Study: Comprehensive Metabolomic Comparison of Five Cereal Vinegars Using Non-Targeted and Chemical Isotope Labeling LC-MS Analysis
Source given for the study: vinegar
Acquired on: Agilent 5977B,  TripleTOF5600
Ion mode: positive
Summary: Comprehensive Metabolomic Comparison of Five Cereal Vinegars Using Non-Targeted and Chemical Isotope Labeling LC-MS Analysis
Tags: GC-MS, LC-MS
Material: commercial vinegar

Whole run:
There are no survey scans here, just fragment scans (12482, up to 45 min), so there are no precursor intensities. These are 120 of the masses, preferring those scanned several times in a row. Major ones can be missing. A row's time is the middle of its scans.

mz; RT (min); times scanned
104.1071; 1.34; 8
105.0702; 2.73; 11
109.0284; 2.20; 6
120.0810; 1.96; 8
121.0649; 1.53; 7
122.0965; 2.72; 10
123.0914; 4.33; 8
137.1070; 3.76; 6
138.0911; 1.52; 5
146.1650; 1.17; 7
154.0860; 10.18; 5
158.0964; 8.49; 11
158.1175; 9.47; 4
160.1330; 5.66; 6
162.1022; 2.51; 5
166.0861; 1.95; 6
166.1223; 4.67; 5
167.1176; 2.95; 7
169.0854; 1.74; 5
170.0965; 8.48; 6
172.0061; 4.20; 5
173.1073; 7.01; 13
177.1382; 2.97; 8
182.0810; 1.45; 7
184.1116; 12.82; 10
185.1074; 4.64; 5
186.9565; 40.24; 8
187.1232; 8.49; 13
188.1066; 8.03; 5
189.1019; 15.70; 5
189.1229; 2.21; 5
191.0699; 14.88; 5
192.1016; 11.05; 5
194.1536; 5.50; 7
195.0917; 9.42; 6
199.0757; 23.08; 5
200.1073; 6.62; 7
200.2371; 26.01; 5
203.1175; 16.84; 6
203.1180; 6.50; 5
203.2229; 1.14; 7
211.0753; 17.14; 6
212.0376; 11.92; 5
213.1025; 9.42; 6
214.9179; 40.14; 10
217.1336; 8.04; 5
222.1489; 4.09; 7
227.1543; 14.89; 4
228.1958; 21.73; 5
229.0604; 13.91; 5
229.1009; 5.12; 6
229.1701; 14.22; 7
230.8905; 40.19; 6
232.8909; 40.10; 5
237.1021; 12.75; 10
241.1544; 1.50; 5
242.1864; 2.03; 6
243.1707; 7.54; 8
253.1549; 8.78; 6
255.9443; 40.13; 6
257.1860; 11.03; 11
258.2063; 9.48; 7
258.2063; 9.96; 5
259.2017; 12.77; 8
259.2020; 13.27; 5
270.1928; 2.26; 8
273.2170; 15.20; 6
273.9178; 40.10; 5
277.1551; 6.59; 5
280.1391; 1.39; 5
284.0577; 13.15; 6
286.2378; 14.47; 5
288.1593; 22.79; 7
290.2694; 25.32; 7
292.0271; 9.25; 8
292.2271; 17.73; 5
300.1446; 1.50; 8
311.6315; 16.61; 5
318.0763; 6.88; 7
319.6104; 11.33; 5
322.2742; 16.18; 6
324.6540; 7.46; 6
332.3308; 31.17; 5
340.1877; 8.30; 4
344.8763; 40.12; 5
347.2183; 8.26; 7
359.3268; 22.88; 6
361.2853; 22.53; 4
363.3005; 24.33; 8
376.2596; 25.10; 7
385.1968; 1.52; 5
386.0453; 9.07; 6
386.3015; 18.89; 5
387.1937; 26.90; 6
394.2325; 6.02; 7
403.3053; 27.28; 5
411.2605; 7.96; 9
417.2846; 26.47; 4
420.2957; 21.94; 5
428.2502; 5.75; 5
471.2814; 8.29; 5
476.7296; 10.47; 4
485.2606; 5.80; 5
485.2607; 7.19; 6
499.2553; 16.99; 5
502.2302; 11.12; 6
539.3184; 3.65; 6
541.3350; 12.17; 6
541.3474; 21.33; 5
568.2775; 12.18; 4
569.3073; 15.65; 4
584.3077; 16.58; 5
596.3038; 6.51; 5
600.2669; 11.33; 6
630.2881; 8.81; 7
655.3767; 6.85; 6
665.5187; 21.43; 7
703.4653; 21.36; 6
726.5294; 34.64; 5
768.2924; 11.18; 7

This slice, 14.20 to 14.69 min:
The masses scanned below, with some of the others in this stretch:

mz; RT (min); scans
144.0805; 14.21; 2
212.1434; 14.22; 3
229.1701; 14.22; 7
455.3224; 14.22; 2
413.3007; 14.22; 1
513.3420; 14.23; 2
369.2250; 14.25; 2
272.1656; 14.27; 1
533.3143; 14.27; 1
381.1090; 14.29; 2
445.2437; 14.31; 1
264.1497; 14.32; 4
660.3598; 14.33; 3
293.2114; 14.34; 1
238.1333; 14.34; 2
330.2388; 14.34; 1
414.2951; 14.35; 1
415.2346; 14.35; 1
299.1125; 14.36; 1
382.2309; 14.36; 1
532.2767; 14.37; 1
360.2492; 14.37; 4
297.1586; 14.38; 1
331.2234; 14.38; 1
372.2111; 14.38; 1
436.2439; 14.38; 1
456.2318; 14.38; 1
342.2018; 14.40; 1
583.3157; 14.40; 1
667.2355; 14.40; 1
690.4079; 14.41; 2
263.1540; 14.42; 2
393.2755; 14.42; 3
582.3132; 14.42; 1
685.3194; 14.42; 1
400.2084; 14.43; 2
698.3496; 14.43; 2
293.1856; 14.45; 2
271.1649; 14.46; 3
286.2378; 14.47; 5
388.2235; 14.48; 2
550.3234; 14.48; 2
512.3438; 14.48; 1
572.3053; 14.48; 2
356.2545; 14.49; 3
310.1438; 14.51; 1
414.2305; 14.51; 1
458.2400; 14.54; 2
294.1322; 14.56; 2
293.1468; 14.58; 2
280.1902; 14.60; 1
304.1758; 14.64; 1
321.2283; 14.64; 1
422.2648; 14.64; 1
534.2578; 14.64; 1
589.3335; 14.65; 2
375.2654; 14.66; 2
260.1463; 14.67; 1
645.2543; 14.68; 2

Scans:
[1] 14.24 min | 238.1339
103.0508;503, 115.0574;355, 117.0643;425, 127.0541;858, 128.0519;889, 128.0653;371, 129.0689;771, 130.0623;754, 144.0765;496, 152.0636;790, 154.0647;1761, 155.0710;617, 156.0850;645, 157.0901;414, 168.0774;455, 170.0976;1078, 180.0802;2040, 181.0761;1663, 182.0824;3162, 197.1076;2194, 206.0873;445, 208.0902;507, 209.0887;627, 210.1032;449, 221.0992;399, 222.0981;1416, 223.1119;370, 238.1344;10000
Neutral losses: C2H4 to 210.1032. Fragments with one fitting formula: 170.0976 C12H12N+, 127.0541 C10H7+.

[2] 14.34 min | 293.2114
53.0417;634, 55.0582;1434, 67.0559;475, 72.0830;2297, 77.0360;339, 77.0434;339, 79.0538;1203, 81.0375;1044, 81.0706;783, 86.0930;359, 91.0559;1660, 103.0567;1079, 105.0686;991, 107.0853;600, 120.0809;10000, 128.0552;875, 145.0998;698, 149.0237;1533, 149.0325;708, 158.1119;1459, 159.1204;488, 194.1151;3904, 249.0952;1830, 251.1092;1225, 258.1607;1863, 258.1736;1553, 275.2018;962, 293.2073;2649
Fragments with one fitting formula: 107.0853 C8H11+, 81.0706 C6H9+, 79.0538 C6H7+.

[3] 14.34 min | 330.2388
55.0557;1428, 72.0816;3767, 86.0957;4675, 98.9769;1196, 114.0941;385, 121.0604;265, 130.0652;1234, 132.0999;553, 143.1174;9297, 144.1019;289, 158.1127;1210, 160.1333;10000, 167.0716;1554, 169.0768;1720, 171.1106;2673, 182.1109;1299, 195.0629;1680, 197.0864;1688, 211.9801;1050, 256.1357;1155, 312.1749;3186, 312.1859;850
Tentative composition C16H32N3O4+. (p = 0.83).
Structure candidates for C16H31N3O4 [M+H]+, most likely first: CCOC(=O)C(CC(C)C)NC(=O)C(NC(=O)C(C)N)C(C)C (in silico), p=0.08 | CCOC(=O)C(NC(=O)C(NC(=O)CN)C(C)CC)C(C)CC (in silico), p=0.06 | none of these, p=0.86
Peaks: m/z 169.0768 C11H9N2+ | m/z 167.0716 C9H11O3+ | m/z 160.1333 C8H18NO2+ (loss of C8H14N2O2) | m/z 143.1174 C7H15N2O+ (loss of C9H17NO3) | m/z 130.0652 C9H8N+ | m/z 86.0957 C5H12N+ | m/z 72.0816 C4H10N+

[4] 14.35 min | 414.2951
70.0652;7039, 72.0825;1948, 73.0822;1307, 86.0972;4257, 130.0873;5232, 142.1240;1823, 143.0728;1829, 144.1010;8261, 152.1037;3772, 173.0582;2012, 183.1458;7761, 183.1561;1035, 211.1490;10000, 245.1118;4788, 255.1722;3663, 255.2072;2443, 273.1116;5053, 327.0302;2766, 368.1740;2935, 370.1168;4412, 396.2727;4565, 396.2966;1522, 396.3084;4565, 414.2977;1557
Fragments with one fitting formula: 142.1240 C8H16NO+, 130.0873 C6H12NO2+, 86.0972 C5H12N+, 70.0652 C4H8N+. Possible markers: 86.0972 (leucine or isoleucine immonium), 70.0652 (proline immonium).

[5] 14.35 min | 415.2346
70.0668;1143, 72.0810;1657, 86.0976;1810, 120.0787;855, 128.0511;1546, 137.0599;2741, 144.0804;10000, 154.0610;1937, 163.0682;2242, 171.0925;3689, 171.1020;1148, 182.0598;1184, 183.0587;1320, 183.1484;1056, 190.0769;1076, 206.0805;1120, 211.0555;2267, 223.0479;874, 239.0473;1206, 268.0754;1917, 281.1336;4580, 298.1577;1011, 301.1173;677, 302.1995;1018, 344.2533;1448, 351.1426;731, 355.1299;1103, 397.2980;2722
Fragments with one fitting formula: 154.0610 C6H8N3O2+, 86.0976 C5H12N+, 72.0810 C4H10N+. Possible markers: 86.0976 (leucine or isoleucine immonium).

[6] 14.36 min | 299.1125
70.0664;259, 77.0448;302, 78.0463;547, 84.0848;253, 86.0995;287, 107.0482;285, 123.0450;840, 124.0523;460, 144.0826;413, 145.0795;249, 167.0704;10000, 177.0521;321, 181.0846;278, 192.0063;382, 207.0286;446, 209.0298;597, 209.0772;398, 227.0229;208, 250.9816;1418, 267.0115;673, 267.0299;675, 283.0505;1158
C14H19O7+; most likely C14H18O7 as [M+H]+. No structure assigned. (p = 0.78).
Peaks: m/z 167.0704 C9H11O3+ (loss of C5H8O4) | m/z 123.0450 C7H7O2+ (loss of C7H12O5)

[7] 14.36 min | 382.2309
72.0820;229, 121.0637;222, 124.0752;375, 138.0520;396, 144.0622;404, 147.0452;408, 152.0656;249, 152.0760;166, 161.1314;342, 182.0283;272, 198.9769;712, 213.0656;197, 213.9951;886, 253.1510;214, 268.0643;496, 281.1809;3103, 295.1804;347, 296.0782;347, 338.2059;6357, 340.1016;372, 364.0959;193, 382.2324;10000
C17H33N3NaO5+; most likely C17H33N3O5 as [M+Na]+. No structure assigned. Another ion of the same compound would help confirm this. (p = 0.92).
Peaks: m/z 382.2324 precursor | m/z 338.2059 C15H29N3NaO4+ (loss of C2H4O) | m/z 147.0452 C9H7O2+ | m/z 124.0752 C7H10NO+

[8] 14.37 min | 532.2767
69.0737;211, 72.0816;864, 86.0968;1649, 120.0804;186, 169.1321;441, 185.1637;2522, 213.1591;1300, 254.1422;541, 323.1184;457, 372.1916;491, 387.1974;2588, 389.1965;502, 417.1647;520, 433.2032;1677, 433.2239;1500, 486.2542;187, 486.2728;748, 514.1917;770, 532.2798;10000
Neutral losses: CH2O2 to 486.2728. Fragments with one fitting formula: 86.0968 C5H12N+, 72.0816 C4H10N+. Possible markers: 86.0968 (leucine or isoleucine immonium).

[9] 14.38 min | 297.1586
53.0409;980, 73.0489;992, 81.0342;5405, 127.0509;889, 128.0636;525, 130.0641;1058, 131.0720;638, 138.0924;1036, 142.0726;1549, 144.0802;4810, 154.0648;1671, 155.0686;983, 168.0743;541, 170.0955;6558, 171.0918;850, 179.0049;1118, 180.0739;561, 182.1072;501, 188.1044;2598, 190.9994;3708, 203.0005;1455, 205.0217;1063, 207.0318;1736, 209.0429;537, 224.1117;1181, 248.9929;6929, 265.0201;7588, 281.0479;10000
Fragments with one fitting formula: 171.0918 C11H11N2+, 138.0924 C8H12NO+, 81.0342 C5H5O+.

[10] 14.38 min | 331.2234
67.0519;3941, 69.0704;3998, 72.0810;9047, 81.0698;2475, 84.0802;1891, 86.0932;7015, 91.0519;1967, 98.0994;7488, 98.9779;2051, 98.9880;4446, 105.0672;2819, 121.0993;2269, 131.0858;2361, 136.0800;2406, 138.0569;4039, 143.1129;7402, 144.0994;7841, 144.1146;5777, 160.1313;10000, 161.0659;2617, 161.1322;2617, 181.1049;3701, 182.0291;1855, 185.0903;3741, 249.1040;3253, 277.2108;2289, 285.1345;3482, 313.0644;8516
Fragments with one fitting formula: 131.0858 C10H11+, 84.0802 C5H10N+, 81.0698 C6H9+, 72.0810 C4H10N+, 69.0704 C5H9+. Possible markers: 84.0802 (lysine or pipecolate immonium).

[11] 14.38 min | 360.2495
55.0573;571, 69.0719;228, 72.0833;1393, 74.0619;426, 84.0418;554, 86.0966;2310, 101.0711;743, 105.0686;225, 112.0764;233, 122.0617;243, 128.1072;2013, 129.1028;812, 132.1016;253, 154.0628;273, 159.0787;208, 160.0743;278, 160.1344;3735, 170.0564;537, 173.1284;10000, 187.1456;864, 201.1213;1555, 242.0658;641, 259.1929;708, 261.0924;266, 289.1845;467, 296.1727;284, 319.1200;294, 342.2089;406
Elutes with scan 7, and the two masses fit one molecule, C17H33N3O5, as [M+Na]+ there and [M+H]+ here. That would make the ion C17H34N3O5+.
Peaks: m/z 259.1929 C14H27O4+ (loss of C3H7N3O) | m/z 187.1456 C9H19N2O2+ (loss of C8H15NO3) | m/z 173.1284 C8H17N2O2+ (loss of C9H17NO3) | m/z 170.0564 C6H8N3O3+ | m/z 160.1344 C8H18NO2+ | m/z 129.1028 C6H13N2O+ | m/z 128.1072 C7H14NO+ | m/z 101.0711 C4H9N2O+ | m/z 86.0966 C5H12N+

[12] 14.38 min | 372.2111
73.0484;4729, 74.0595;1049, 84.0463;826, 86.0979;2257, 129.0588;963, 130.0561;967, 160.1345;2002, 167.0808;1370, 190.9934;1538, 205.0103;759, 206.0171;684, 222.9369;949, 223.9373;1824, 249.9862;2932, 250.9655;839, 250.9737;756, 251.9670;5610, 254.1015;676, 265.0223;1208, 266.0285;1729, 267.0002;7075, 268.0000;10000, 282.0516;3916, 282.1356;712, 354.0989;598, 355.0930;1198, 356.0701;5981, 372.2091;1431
Fragments with one fitting formula: 160.1345 C8H18NO2+, 74.0595 C3H8NO+.

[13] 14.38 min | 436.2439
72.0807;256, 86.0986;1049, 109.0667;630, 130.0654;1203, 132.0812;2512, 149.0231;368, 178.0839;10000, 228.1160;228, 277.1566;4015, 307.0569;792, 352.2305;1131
Ion formula C22H34N3O6+; adduct and structure open. Another ion of the same compound would help confirm this. (p = 0.96).
Peaks: m/z 277.1566 C15H21N2O3+ (loss of C7H13NO3) | m/z 132.0812 C9H10N+ | m/z 130.0654 C9H8N+

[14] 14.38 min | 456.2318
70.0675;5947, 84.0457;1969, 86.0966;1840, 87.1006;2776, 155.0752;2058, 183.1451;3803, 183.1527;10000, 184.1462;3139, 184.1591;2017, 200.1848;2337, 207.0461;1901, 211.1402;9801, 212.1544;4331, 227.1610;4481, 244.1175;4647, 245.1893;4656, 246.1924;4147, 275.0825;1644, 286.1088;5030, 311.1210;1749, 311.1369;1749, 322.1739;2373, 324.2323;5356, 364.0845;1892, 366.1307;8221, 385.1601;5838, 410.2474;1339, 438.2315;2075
Fragments with one fitting formula: 86.0966 C5H12N+, 84.0457 C4H6NO+. Possible markers: 86.0966 (leucine or isoleucine immonium), 84.0457 (glutamate or glutamine fragment).

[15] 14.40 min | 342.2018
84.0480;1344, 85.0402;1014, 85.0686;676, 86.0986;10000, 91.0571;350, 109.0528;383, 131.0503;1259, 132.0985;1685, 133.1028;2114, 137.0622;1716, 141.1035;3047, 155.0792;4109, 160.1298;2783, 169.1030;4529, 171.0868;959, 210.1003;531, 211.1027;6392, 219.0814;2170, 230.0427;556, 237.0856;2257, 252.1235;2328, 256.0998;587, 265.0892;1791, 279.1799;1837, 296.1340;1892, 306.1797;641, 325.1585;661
Fragments with one fitting formula: 141.1035 C7H13N2O+, 85.0402 C3H5N2O+.

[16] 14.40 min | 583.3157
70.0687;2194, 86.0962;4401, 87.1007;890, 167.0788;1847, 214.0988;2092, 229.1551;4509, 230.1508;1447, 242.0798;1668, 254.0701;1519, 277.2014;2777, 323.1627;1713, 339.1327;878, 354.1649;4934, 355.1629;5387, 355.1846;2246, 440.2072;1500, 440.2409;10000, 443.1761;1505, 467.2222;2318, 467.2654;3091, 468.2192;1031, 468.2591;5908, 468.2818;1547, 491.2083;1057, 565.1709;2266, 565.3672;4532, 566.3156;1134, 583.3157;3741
C27H44N5O9+; most likely C27H43N5O9 as [M+H]+. No structure assigned. The selected precursor is its M+1 isotope peak. (p = 0.77)

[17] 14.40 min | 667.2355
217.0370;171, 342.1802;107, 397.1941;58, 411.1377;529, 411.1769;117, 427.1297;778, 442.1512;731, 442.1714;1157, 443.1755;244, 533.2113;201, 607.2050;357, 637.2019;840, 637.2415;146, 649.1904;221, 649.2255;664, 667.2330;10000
Neutral losses: H2O to 649.2255. Tentative formulas, best first: C30H39N2O15+, score 0.22.

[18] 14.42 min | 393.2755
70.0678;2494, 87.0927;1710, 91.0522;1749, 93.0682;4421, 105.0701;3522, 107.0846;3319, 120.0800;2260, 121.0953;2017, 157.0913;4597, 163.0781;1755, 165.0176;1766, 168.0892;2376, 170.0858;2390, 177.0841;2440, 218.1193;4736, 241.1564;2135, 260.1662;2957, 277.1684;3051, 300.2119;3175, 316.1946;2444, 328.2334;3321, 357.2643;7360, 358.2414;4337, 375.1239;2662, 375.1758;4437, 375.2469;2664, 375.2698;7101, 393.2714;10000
Neutral losses: H2O + NH3 to 358.2414. Fragments with one fitting formula: 105.0701 C8H9+, 87.0927 C4H11N2+.

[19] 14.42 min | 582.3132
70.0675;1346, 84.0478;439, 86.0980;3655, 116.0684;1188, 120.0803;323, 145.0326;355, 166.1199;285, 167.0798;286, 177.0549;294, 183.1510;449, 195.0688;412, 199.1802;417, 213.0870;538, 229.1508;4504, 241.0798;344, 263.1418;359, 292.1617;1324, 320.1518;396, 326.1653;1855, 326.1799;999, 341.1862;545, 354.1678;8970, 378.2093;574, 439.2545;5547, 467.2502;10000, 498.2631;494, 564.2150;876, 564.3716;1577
C27H44N5O9+; most likely C27H43N5O9 as [M+H]+. No structure assigned. (p = 0.85).
Peaks: m/z 467.2502 C22H35N4O7+ (loss of C5H9NO2) | m/z 439.2545 C21H35N4O6+ (loss of C6H9NO3) | m/z 378.2093 C24H28NO3+ | m/z 354.1678 C16H24N3O6+ | m/z 341.1862 C20H25N2O3+ | m/z 292.1617 C10H22N5O5+ | m/z 213.0870 C9H13N2O4+ | m/z 199.1802 C11H23N2O+ | m/z 183.1510 C10H19N2O+

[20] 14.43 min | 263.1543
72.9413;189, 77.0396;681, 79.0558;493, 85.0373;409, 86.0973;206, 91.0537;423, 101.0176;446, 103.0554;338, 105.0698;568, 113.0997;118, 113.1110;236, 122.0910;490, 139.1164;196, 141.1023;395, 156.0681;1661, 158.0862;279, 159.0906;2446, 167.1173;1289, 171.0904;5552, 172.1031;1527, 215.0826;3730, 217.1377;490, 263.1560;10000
Fragments with one fitting formula: 105.0698 C8H9+, 103.0554 C8H7+, 77.0396 C6H5+.

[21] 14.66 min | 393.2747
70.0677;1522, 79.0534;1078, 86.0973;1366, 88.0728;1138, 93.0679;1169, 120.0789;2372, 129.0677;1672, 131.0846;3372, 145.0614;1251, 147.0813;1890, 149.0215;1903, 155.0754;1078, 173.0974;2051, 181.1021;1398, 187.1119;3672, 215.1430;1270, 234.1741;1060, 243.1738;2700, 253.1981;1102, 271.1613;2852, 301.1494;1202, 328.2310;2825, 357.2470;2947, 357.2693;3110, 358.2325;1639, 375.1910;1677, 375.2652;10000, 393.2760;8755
Neutral losses: H2O to 375.2652. Fragments with one fitting formula: 86.0973 C5H12N+.

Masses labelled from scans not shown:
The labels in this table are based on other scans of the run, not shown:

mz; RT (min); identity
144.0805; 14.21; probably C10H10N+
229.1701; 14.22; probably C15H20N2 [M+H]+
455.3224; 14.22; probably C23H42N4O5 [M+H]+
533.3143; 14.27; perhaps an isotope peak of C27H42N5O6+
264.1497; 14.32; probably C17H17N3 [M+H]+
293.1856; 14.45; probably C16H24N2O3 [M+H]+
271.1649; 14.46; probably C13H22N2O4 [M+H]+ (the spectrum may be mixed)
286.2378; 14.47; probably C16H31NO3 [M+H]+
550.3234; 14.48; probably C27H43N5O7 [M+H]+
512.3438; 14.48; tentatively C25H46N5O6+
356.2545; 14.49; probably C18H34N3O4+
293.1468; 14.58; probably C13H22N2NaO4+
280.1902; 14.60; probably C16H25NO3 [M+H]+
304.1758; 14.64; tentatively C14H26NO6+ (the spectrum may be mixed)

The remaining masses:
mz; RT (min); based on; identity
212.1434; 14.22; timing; probably [M+H-NH3]+ of the molecule that gives 229.1701 (C15H20N2)
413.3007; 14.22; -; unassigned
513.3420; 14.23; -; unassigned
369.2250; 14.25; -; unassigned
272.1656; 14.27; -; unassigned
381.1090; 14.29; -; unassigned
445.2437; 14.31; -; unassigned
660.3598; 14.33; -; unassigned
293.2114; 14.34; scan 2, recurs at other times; unassigned (perhaps background, or a peak's tail)
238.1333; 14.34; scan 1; unassigned
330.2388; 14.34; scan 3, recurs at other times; tentatively C16H32N3O4+ (perhaps background, or a peak's tail)
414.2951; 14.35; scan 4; unassigned
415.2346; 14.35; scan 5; unassigned
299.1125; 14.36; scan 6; probably C14H18O7 [M+H]+
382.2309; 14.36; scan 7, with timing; probably [M+Na]+ of the molecule that gives 360.2492 (C17H33N3O5)
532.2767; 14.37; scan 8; unassigned
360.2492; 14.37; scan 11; probably C17H33N3O5 [M+H]+
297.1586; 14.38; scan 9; unassigned
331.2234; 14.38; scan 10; unassigned
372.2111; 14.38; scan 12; unassigned
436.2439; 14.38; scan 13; probably C22H34N3O6+
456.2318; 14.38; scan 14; unassigned
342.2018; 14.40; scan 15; unassigned
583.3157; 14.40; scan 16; perhaps an isotope peak of C27H44N5O9+
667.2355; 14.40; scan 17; unassigned
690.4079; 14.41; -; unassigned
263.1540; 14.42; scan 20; unassigned
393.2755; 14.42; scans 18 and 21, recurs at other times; unassigned (perhaps background, or a peak's tail)
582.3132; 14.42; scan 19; probably C27H43N5O9 [M+H]+
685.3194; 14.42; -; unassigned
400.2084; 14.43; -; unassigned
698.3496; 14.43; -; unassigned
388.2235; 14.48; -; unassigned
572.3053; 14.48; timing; probably [M+Na]+ of the molecule that gives 550.3234 (C27H43N5O7)
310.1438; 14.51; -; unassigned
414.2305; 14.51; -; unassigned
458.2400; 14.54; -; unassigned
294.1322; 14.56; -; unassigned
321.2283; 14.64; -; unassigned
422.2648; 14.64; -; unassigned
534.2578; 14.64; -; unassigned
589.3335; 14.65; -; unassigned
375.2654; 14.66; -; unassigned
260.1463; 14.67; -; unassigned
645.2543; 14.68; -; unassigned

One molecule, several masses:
- At 14.22 min, 2 masses probably come from one molecule, C15H20N2: 229.1701 [M+H]+ and 212.1434 [M+H-NH3]+.
- At 14.37 min, 2 masses probably come from one molecule, C17H33N3O5: 360.2492 [M+H]+ and 382.2309 [M+Na]+.
- At 14.48 min, 2 masses probably come from one molecule, C27H43N5O7: 550.3234 [M+H]+ and 572.3053 [M+Na]+.